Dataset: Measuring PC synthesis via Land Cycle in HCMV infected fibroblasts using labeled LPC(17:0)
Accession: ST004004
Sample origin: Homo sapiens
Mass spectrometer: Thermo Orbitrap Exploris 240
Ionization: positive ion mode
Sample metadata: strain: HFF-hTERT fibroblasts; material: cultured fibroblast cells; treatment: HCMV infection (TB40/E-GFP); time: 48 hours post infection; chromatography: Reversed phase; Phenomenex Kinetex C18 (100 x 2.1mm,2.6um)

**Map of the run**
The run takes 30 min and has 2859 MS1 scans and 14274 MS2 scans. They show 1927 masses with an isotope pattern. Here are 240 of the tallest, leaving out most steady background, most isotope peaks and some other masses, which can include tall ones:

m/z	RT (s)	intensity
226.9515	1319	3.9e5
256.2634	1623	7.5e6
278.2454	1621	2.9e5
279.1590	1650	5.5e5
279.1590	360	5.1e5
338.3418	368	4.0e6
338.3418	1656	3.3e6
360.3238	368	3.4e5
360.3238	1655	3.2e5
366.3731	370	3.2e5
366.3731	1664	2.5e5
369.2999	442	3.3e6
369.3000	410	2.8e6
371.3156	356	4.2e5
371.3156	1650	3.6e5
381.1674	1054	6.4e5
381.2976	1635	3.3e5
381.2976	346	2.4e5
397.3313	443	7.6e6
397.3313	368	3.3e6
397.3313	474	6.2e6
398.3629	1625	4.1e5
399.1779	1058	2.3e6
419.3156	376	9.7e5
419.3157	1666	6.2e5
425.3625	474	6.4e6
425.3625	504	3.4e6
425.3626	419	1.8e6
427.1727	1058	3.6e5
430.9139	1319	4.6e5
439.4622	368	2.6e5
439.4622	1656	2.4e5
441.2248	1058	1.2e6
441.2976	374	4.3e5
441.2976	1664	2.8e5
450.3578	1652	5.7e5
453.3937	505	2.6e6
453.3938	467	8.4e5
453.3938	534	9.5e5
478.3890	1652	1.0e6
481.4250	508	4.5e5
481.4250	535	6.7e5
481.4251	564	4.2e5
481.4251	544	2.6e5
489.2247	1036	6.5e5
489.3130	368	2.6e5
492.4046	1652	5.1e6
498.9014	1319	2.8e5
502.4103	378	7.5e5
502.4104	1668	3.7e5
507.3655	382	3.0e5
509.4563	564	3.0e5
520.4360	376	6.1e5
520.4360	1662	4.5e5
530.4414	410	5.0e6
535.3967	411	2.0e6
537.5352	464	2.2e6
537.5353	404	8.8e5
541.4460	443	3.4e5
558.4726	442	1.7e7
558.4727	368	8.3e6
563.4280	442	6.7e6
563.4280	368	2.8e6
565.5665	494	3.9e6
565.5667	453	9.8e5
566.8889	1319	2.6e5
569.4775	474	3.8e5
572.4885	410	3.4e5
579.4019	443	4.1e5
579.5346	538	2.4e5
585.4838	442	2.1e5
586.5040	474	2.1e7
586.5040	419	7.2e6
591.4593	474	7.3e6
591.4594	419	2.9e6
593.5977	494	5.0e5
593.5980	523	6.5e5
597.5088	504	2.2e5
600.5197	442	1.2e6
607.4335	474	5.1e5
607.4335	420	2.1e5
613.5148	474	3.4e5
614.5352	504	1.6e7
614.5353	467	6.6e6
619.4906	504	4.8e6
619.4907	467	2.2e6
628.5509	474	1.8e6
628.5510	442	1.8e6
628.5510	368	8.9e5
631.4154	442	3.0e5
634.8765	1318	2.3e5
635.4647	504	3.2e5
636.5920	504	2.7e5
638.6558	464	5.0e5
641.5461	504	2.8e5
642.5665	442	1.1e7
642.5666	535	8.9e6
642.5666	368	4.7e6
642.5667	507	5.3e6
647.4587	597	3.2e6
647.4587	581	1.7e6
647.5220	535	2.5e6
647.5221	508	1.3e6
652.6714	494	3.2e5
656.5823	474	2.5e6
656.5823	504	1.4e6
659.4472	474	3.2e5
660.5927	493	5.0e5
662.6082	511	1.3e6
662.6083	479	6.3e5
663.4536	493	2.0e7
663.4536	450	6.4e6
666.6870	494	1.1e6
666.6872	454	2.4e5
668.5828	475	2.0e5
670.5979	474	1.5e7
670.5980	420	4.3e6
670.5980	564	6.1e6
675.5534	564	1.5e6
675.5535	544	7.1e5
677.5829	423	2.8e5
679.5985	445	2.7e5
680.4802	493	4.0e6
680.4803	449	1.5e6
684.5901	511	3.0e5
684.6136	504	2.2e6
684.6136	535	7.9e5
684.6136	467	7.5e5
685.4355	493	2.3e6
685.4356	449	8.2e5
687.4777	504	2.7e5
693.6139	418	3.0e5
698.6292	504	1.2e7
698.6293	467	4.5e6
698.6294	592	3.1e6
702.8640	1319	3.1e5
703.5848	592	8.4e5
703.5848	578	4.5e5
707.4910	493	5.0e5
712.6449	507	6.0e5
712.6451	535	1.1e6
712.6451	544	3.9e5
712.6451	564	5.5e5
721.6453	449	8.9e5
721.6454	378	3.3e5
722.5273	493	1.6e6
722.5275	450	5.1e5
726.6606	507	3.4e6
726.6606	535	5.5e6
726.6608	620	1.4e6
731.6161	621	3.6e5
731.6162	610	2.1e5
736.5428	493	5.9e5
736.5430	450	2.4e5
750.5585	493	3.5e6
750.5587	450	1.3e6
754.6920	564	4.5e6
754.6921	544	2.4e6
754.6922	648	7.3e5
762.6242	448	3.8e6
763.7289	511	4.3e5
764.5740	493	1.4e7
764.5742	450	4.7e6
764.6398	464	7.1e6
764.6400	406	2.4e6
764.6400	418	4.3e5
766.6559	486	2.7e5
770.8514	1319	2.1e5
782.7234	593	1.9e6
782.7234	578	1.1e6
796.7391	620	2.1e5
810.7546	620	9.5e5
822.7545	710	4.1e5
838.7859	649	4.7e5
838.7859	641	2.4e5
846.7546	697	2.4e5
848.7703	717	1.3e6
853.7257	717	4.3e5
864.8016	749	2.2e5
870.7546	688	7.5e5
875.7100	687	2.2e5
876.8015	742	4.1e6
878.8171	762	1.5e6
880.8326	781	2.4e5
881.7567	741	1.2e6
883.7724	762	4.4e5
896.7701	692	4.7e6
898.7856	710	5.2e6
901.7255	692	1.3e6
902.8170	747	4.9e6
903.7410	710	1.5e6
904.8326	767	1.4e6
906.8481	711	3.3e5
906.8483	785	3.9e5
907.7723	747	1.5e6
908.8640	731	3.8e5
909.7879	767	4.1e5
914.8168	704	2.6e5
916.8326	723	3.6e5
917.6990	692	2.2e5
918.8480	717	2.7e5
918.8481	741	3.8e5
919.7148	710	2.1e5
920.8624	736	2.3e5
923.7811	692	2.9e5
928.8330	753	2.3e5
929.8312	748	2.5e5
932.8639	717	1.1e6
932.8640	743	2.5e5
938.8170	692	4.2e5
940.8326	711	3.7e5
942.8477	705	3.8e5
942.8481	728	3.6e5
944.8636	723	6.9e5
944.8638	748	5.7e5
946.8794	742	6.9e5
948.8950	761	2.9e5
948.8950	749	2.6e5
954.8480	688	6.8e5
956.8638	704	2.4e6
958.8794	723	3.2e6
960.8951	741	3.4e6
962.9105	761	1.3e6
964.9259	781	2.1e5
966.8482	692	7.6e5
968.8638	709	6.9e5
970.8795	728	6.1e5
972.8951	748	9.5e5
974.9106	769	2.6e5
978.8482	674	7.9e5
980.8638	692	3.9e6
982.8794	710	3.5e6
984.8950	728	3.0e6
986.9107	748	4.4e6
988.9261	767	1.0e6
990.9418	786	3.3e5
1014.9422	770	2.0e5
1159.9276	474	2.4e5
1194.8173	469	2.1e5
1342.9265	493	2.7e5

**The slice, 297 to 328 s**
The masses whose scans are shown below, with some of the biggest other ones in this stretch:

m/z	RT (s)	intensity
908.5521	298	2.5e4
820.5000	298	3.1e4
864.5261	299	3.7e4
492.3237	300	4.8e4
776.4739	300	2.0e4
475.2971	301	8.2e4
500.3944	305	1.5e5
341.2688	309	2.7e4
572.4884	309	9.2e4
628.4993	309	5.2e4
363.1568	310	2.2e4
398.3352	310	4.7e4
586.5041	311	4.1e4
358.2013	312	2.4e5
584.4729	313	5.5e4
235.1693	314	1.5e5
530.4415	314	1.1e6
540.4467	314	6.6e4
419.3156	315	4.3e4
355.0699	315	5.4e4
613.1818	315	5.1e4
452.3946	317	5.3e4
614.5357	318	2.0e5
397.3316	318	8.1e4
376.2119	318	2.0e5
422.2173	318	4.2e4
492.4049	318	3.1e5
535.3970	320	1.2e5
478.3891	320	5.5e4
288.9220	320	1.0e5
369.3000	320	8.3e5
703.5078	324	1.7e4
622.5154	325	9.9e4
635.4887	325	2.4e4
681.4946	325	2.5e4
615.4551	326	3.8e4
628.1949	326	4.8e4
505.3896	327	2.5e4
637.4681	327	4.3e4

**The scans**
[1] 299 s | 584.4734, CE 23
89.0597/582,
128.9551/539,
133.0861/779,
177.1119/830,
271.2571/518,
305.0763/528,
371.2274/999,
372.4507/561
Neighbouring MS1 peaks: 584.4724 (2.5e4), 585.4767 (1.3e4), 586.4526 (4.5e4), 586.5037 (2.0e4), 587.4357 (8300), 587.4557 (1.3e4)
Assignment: Likely formula C30H62O9 ([M+NH4]+, ion C30H66NO9+).
Peaks: 89.0597: C4H9O2+; 133.0861: C6H13O3+; 177.1119: C8H17O4+; 371.2274: C16H35O9+
Ranked candidates for C30H62O9 [M+NH4]+: CCCCCCCCCCCCCCOCCOCCOCCOCCOCCOCCOCCOCCO 45%; CCCCCCCCCCCCC(C)OCCOCCOCCOCCOCCOCCOCCOCCO (in silico) 3%; something else 52%

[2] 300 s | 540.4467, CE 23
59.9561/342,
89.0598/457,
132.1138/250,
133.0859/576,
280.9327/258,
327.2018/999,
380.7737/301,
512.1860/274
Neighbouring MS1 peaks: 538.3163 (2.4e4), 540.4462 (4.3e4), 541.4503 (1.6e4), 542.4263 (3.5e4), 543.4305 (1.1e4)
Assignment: Likely formula C28H58O8 ([M+NH4]+, ion C28H62NO8+).
Peaks: 327.2018: C14H31O8+
Ranked candidates for C28H58O8 [M+NH4]+: CCCCCCCCCCCCCCOCCOCCOCCOCCOCCOCCOCCO 27%; CCCCCCCCCCCCC(C)OCCOCCOCCOCCOCCOCCOCCO (in silico) 3%; something else 70%

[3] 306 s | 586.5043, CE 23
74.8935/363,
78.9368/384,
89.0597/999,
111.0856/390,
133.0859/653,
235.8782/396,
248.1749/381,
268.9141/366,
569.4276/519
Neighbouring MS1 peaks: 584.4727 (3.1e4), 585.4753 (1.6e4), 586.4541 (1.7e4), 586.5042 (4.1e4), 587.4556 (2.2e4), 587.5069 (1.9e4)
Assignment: The ion is C34H68NO6+. This scan alone may not settle the call. Some main peaks are unassigned, so the spectrum may be mixed.

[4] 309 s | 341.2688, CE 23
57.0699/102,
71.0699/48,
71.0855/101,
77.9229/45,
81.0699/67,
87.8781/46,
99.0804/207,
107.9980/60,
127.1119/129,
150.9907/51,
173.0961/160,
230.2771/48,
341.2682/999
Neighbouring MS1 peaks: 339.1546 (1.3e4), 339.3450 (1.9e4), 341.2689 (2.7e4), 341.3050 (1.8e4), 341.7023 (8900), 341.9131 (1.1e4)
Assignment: The ion is C20H37O4+.
Peaks: 57.0699: C4H9+; 71.0855: C5H11+; 81.0699: C6H9+; 99.0804: C6H11O+; 127.1119: C8H15O+; 173.0961: C12H13O+; 341.2682: C20H37O4+ precursor

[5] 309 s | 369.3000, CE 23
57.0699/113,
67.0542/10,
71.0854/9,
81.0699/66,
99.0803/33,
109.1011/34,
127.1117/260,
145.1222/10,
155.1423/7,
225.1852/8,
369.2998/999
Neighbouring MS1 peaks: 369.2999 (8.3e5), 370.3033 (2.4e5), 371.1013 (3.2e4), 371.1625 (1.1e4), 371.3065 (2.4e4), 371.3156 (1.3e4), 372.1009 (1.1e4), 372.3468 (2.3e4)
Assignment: The ion is C22H41O4+. Class: Fatty Acyls. May be an in-source fragment.
Peaks: 57.0699: C4H9+; 81.0699: C6H9+; 99.0803: C6H11O+; 109.1011: C8H13+; 127.1117: C8H15O+; 369.2998: C22H41O4+ precursor

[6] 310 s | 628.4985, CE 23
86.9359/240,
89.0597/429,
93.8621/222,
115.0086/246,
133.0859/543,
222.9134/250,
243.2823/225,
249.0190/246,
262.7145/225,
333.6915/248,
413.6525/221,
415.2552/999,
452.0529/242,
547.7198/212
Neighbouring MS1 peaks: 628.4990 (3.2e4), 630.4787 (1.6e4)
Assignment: Best ion formula, uncertain: C32H70NO10+. This scan alone may not settle the call. Some main peaks are unassigned, so the spectrum may be mixed.

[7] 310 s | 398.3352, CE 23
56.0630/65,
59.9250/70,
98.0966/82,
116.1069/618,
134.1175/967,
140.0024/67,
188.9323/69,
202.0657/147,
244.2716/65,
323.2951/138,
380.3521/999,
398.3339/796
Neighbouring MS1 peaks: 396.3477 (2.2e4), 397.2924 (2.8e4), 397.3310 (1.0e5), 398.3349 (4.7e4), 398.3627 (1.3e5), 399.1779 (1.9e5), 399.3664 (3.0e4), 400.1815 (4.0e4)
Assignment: Unassigned. The spectrum may be mixed.

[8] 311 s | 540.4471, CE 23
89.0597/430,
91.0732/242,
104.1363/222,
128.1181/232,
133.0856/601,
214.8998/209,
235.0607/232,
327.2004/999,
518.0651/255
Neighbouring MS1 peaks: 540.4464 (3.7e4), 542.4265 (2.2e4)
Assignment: Likely formula C28H58O8 ([M+NH4]+, ion C28H62NO8+).
Peaks: 327.2004: C14H31O8+
Ranked candidates for C28H58O8 [M+NH4]+: CCCCCCCCCCCCCCOCCOCCOCCOCCOCCOCCOCCO 27%; CCCCCCCCCCCCC(C)OCCOCCOCCOCCOCCOCCOCCO (in silico) 3%; something else 70%

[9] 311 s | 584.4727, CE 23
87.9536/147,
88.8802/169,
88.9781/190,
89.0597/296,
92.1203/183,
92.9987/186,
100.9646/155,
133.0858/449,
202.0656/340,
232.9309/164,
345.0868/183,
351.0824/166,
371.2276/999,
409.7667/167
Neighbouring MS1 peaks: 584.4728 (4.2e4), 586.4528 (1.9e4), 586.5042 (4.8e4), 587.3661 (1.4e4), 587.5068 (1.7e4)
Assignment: Best ion formula, uncertain: C30H66NO9+.

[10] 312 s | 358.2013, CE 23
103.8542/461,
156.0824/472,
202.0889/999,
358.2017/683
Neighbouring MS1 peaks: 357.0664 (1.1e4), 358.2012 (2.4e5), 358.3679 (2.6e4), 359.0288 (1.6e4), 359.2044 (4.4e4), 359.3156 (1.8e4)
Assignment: The ion is C21H28NO4+. This scan alone may not settle the call.

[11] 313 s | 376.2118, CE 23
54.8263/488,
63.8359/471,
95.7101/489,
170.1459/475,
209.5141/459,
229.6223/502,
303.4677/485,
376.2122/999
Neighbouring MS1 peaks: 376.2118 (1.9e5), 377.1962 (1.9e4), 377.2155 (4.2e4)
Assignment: Best ion formula, uncertain: C21H30NO5+. This scan alone may not settle the call. Some main peaks are unassigned, so the spectrum may be mixed.

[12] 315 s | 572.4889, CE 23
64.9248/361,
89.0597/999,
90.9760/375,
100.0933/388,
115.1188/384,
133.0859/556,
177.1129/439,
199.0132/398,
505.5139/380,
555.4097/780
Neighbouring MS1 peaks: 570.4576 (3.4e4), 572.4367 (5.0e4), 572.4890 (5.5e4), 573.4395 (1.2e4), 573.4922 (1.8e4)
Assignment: The ion is C33H66NO6+. This scan alone may not settle the call. Some main peaks are unassigned, so the spectrum may be mixed.

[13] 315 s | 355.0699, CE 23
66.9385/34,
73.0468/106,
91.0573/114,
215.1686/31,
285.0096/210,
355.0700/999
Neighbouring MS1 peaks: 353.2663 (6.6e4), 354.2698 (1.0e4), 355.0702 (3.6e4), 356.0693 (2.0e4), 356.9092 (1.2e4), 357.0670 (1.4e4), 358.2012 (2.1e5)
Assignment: Reads as siloxane background ion. This scan alone may not settle the call.

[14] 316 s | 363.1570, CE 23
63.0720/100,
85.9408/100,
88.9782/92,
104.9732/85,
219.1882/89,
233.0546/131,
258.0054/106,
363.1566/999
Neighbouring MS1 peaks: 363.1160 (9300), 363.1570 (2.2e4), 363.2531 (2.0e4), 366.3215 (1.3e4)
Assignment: Best ion formula, uncertain: C21H24NaO4+. Another ion of the same compound would help confirm this. The spectrum may be mixed.

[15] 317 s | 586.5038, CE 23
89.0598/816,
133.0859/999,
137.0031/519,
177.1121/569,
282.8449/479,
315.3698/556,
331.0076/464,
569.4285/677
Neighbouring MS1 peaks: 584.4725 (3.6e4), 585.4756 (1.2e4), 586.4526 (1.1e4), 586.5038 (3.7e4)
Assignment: The ion is C34H68NO6+. This scan alone may not settle the call. Some main peaks are unassigned, so the spectrum may be mixed.

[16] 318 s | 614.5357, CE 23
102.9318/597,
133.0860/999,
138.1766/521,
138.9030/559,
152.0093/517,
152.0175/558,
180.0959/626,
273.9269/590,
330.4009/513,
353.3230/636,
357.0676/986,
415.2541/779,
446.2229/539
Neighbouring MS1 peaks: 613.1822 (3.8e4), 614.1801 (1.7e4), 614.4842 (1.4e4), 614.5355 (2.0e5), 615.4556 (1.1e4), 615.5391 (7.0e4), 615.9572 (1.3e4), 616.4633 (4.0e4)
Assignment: The ion is C36H72NO6+. This scan alone may not settle the call. Some main peaks are unassigned, so the spectrum may be mixed.

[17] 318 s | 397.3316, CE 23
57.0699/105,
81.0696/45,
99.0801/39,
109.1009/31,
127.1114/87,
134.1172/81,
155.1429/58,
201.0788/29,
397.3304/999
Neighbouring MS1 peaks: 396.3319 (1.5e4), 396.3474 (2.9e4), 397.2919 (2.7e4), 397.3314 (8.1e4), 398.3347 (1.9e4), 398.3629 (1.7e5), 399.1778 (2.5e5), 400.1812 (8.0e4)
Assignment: Best ion formula, uncertain: C24H45O4+.
Peaks: 57.0699: C4H9+; 81.0696: C6H9+; 99.0801: C6H11O+; 109.1009: C8H13+; 127.1114: C8H15O+; 155.1429: C10H19O+; 397.3304: C24H45O4+ precursor

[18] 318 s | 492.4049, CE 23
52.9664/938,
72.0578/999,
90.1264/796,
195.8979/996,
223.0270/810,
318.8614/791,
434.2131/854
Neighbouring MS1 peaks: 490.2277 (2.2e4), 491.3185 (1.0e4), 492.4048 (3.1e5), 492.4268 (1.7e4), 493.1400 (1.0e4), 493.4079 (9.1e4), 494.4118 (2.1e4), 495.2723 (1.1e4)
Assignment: Best ion formula, uncertain: C30H54NO4+. This scan alone may not settle the call. Some main peaks are unassigned, so the spectrum may be mixed.

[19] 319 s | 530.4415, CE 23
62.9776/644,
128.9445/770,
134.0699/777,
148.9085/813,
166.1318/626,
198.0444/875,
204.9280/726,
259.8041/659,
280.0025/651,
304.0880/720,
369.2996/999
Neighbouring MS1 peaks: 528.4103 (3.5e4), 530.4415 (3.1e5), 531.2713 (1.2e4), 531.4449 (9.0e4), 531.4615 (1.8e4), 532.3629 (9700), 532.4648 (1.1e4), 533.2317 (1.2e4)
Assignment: Best ion formula, uncertain: C30H60NO6+. This scan alone may not settle the call. Some main peaks are unassigned, so the spectrum may be mixed.

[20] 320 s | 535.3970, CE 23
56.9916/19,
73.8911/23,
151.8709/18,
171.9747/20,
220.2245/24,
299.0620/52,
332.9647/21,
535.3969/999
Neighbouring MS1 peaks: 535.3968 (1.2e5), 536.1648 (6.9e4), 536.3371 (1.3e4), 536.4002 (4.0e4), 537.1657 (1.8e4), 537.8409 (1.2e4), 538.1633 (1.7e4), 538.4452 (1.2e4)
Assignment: Best ion formula, uncertain: C30H56NaO6+. Another ion of the same compound would help confirm this.

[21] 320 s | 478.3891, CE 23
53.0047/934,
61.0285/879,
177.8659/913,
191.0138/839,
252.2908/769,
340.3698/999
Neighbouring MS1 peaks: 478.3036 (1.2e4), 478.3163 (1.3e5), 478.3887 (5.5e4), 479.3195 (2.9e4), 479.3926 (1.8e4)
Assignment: Best ion formula, uncertain: C29H52NO4+. The spectrum may be mixed.

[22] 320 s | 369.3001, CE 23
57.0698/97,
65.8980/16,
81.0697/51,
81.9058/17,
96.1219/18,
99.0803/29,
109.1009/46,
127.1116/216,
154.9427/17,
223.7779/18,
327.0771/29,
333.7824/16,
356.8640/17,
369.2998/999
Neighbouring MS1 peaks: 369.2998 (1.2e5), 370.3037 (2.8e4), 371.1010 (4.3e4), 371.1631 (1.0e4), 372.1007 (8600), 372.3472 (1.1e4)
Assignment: Best ion formula, uncertain: C22H41O4+.
Peaks: 57.0698: C4H9+; 81.0697: C6H9+; 99.0803: C6H11O+; 109.1009: C8H13+; 127.1116: C8H15O+; 369.2998: C22H41O4+ precursor

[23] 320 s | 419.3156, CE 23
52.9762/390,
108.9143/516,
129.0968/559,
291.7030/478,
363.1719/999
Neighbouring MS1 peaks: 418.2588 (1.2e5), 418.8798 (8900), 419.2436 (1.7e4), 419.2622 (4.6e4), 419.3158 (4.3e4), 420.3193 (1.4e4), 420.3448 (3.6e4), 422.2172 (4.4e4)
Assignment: Best ion formula, uncertain: C26H43O4+. This scan alone may not settle the call. Some main peaks are unassigned, so the spectrum may be mixed. The spectrum may be mixed.

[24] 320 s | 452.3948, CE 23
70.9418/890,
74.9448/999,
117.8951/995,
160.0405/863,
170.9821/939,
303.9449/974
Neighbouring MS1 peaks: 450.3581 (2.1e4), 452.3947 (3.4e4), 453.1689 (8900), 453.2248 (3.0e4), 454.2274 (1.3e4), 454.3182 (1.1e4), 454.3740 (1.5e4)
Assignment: Best ion formula, uncertain: C24H54NO6+. This scan alone may not settle the call. Some main peaks are unassigned, so the spectrum may be mixed.

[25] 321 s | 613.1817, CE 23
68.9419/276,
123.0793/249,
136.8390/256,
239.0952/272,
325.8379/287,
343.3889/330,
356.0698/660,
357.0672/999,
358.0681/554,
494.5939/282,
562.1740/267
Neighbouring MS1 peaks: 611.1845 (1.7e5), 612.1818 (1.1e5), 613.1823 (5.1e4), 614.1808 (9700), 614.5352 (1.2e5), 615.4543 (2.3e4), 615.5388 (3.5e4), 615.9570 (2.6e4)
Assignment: Not annotated.

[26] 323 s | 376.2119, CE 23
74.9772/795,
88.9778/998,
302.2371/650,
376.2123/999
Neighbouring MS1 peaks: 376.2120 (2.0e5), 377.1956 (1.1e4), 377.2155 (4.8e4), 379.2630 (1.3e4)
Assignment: Best ion formula, uncertain: C21H30NO5+. Another ion of the same compound would help confirm this. Some main peaks are unassigned, so the spectrum may be mixed.

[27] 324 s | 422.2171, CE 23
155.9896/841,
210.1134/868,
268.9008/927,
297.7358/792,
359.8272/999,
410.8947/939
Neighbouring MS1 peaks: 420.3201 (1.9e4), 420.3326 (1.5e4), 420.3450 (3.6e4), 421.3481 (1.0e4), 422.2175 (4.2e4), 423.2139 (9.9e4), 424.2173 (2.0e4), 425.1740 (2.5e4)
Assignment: Best ion formula, uncertain: C22H32NO7+. Another ion of the same compound would help confirm this. Some main peaks are unassigned, so the spectrum may be mixed.

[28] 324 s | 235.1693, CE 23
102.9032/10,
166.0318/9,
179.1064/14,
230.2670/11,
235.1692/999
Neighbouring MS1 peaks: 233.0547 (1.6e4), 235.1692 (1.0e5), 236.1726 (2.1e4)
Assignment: Best ion formula, uncertain: C15H23O2+.

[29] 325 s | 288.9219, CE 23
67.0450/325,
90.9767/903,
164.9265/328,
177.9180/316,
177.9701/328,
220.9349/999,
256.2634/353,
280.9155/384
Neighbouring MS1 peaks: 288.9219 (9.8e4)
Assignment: Reads as inorganic or metal-containing ion.

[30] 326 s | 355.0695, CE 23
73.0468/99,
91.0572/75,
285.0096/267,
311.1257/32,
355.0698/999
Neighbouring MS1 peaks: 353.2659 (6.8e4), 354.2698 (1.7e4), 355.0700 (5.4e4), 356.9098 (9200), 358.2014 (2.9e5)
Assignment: Reads as siloxane background ion.

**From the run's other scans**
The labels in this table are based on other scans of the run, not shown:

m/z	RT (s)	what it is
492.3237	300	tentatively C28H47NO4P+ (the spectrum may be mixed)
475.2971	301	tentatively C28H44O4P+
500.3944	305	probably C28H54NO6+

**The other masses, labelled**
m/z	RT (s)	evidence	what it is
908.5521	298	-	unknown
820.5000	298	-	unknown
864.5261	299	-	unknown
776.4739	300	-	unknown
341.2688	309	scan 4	C20H37O4+
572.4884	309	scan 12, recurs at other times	probably C33H66NO6+ (the spectrum may be mixed) (perhaps background, or a peak's tail)
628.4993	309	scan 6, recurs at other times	tentatively C32H70NO10+ (the spectrum may be mixed) (perhaps background, or a peak's tail)
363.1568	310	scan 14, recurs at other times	tentatively C21H24NaO4+ (the spectrum may be mixed) (perhaps background, or a peak's tail)
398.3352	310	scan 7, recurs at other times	unknown (perhaps background, or a peak's tail)
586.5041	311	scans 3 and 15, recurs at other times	probably C34H68NO6+ (the spectrum may be mixed) (perhaps background, or a peak's tail)
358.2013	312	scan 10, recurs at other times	probably C21H28NO4+ (perhaps background, or a peak's tail)
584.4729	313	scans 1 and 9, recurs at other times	probably C30H62O9 [M+NH4]+ (perhaps background, or a peak's tail)
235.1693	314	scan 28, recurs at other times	tentatively C15H23O2+ (perhaps background, or a peak's tail)
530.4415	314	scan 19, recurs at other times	tentatively C30H60NO6+ (the spectrum may be mixed) (perhaps background, or a peak's tail)
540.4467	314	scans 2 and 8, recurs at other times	probably C28H58O8 [M+NH4]+ (perhaps background, or a peak's tail)
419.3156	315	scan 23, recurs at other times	tentatively C26H43O4+ (the spectrum may be mixed) (perhaps background, or a peak's tail)
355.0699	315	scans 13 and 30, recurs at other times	probably a siloxane background ion (perhaps background, or a peak's tail)
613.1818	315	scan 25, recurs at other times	unknown (perhaps background, or a peak's tail)
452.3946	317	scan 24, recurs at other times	tentatively C24H54NO6+ (the spectrum may be mixed) (perhaps background, or a peak's tail)
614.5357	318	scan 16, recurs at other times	probably C36H72NO6+ (the spectrum may be mixed) (perhaps background, or a peak's tail)
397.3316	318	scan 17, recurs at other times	tentatively C24H45O4+ (perhaps background, or a peak's tail)
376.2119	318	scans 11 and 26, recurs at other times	tentatively C21H30NO5+ (the spectrum may be mixed) (perhaps background, or a peak's tail)
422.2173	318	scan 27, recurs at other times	tentatively C22H32NO7+ (the spectrum may be mixed) (perhaps background, or a peak's tail)
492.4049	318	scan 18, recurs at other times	tentatively C30H54NO4+ (the spectrum may be mixed) (perhaps background, or a peak's tail)
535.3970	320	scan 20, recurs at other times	tentatively C30H56NaO6+ (perhaps background, or a peak's tail)
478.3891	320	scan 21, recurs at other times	tentatively C29H52NO4+ (the spectrum may be mixed) (perhaps background, or a peak's tail)
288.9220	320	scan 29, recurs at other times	probably an inorganic or metal-containing ion (perhaps background, or a peak's tail)
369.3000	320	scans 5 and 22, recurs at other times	C22H41O4+ (perhaps background, or a peak's tail)
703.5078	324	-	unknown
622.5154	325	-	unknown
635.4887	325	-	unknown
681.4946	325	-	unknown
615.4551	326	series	probably an ethoxylated polymer, one of a series 44.026 Da apart in neutral mass
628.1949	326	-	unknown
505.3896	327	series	probably an ethoxylated polymer, one of a series 44.026 Da apart in neutral mass
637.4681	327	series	probably an ethoxylated polymer, one of a series 44.026 Da apart in neutral mass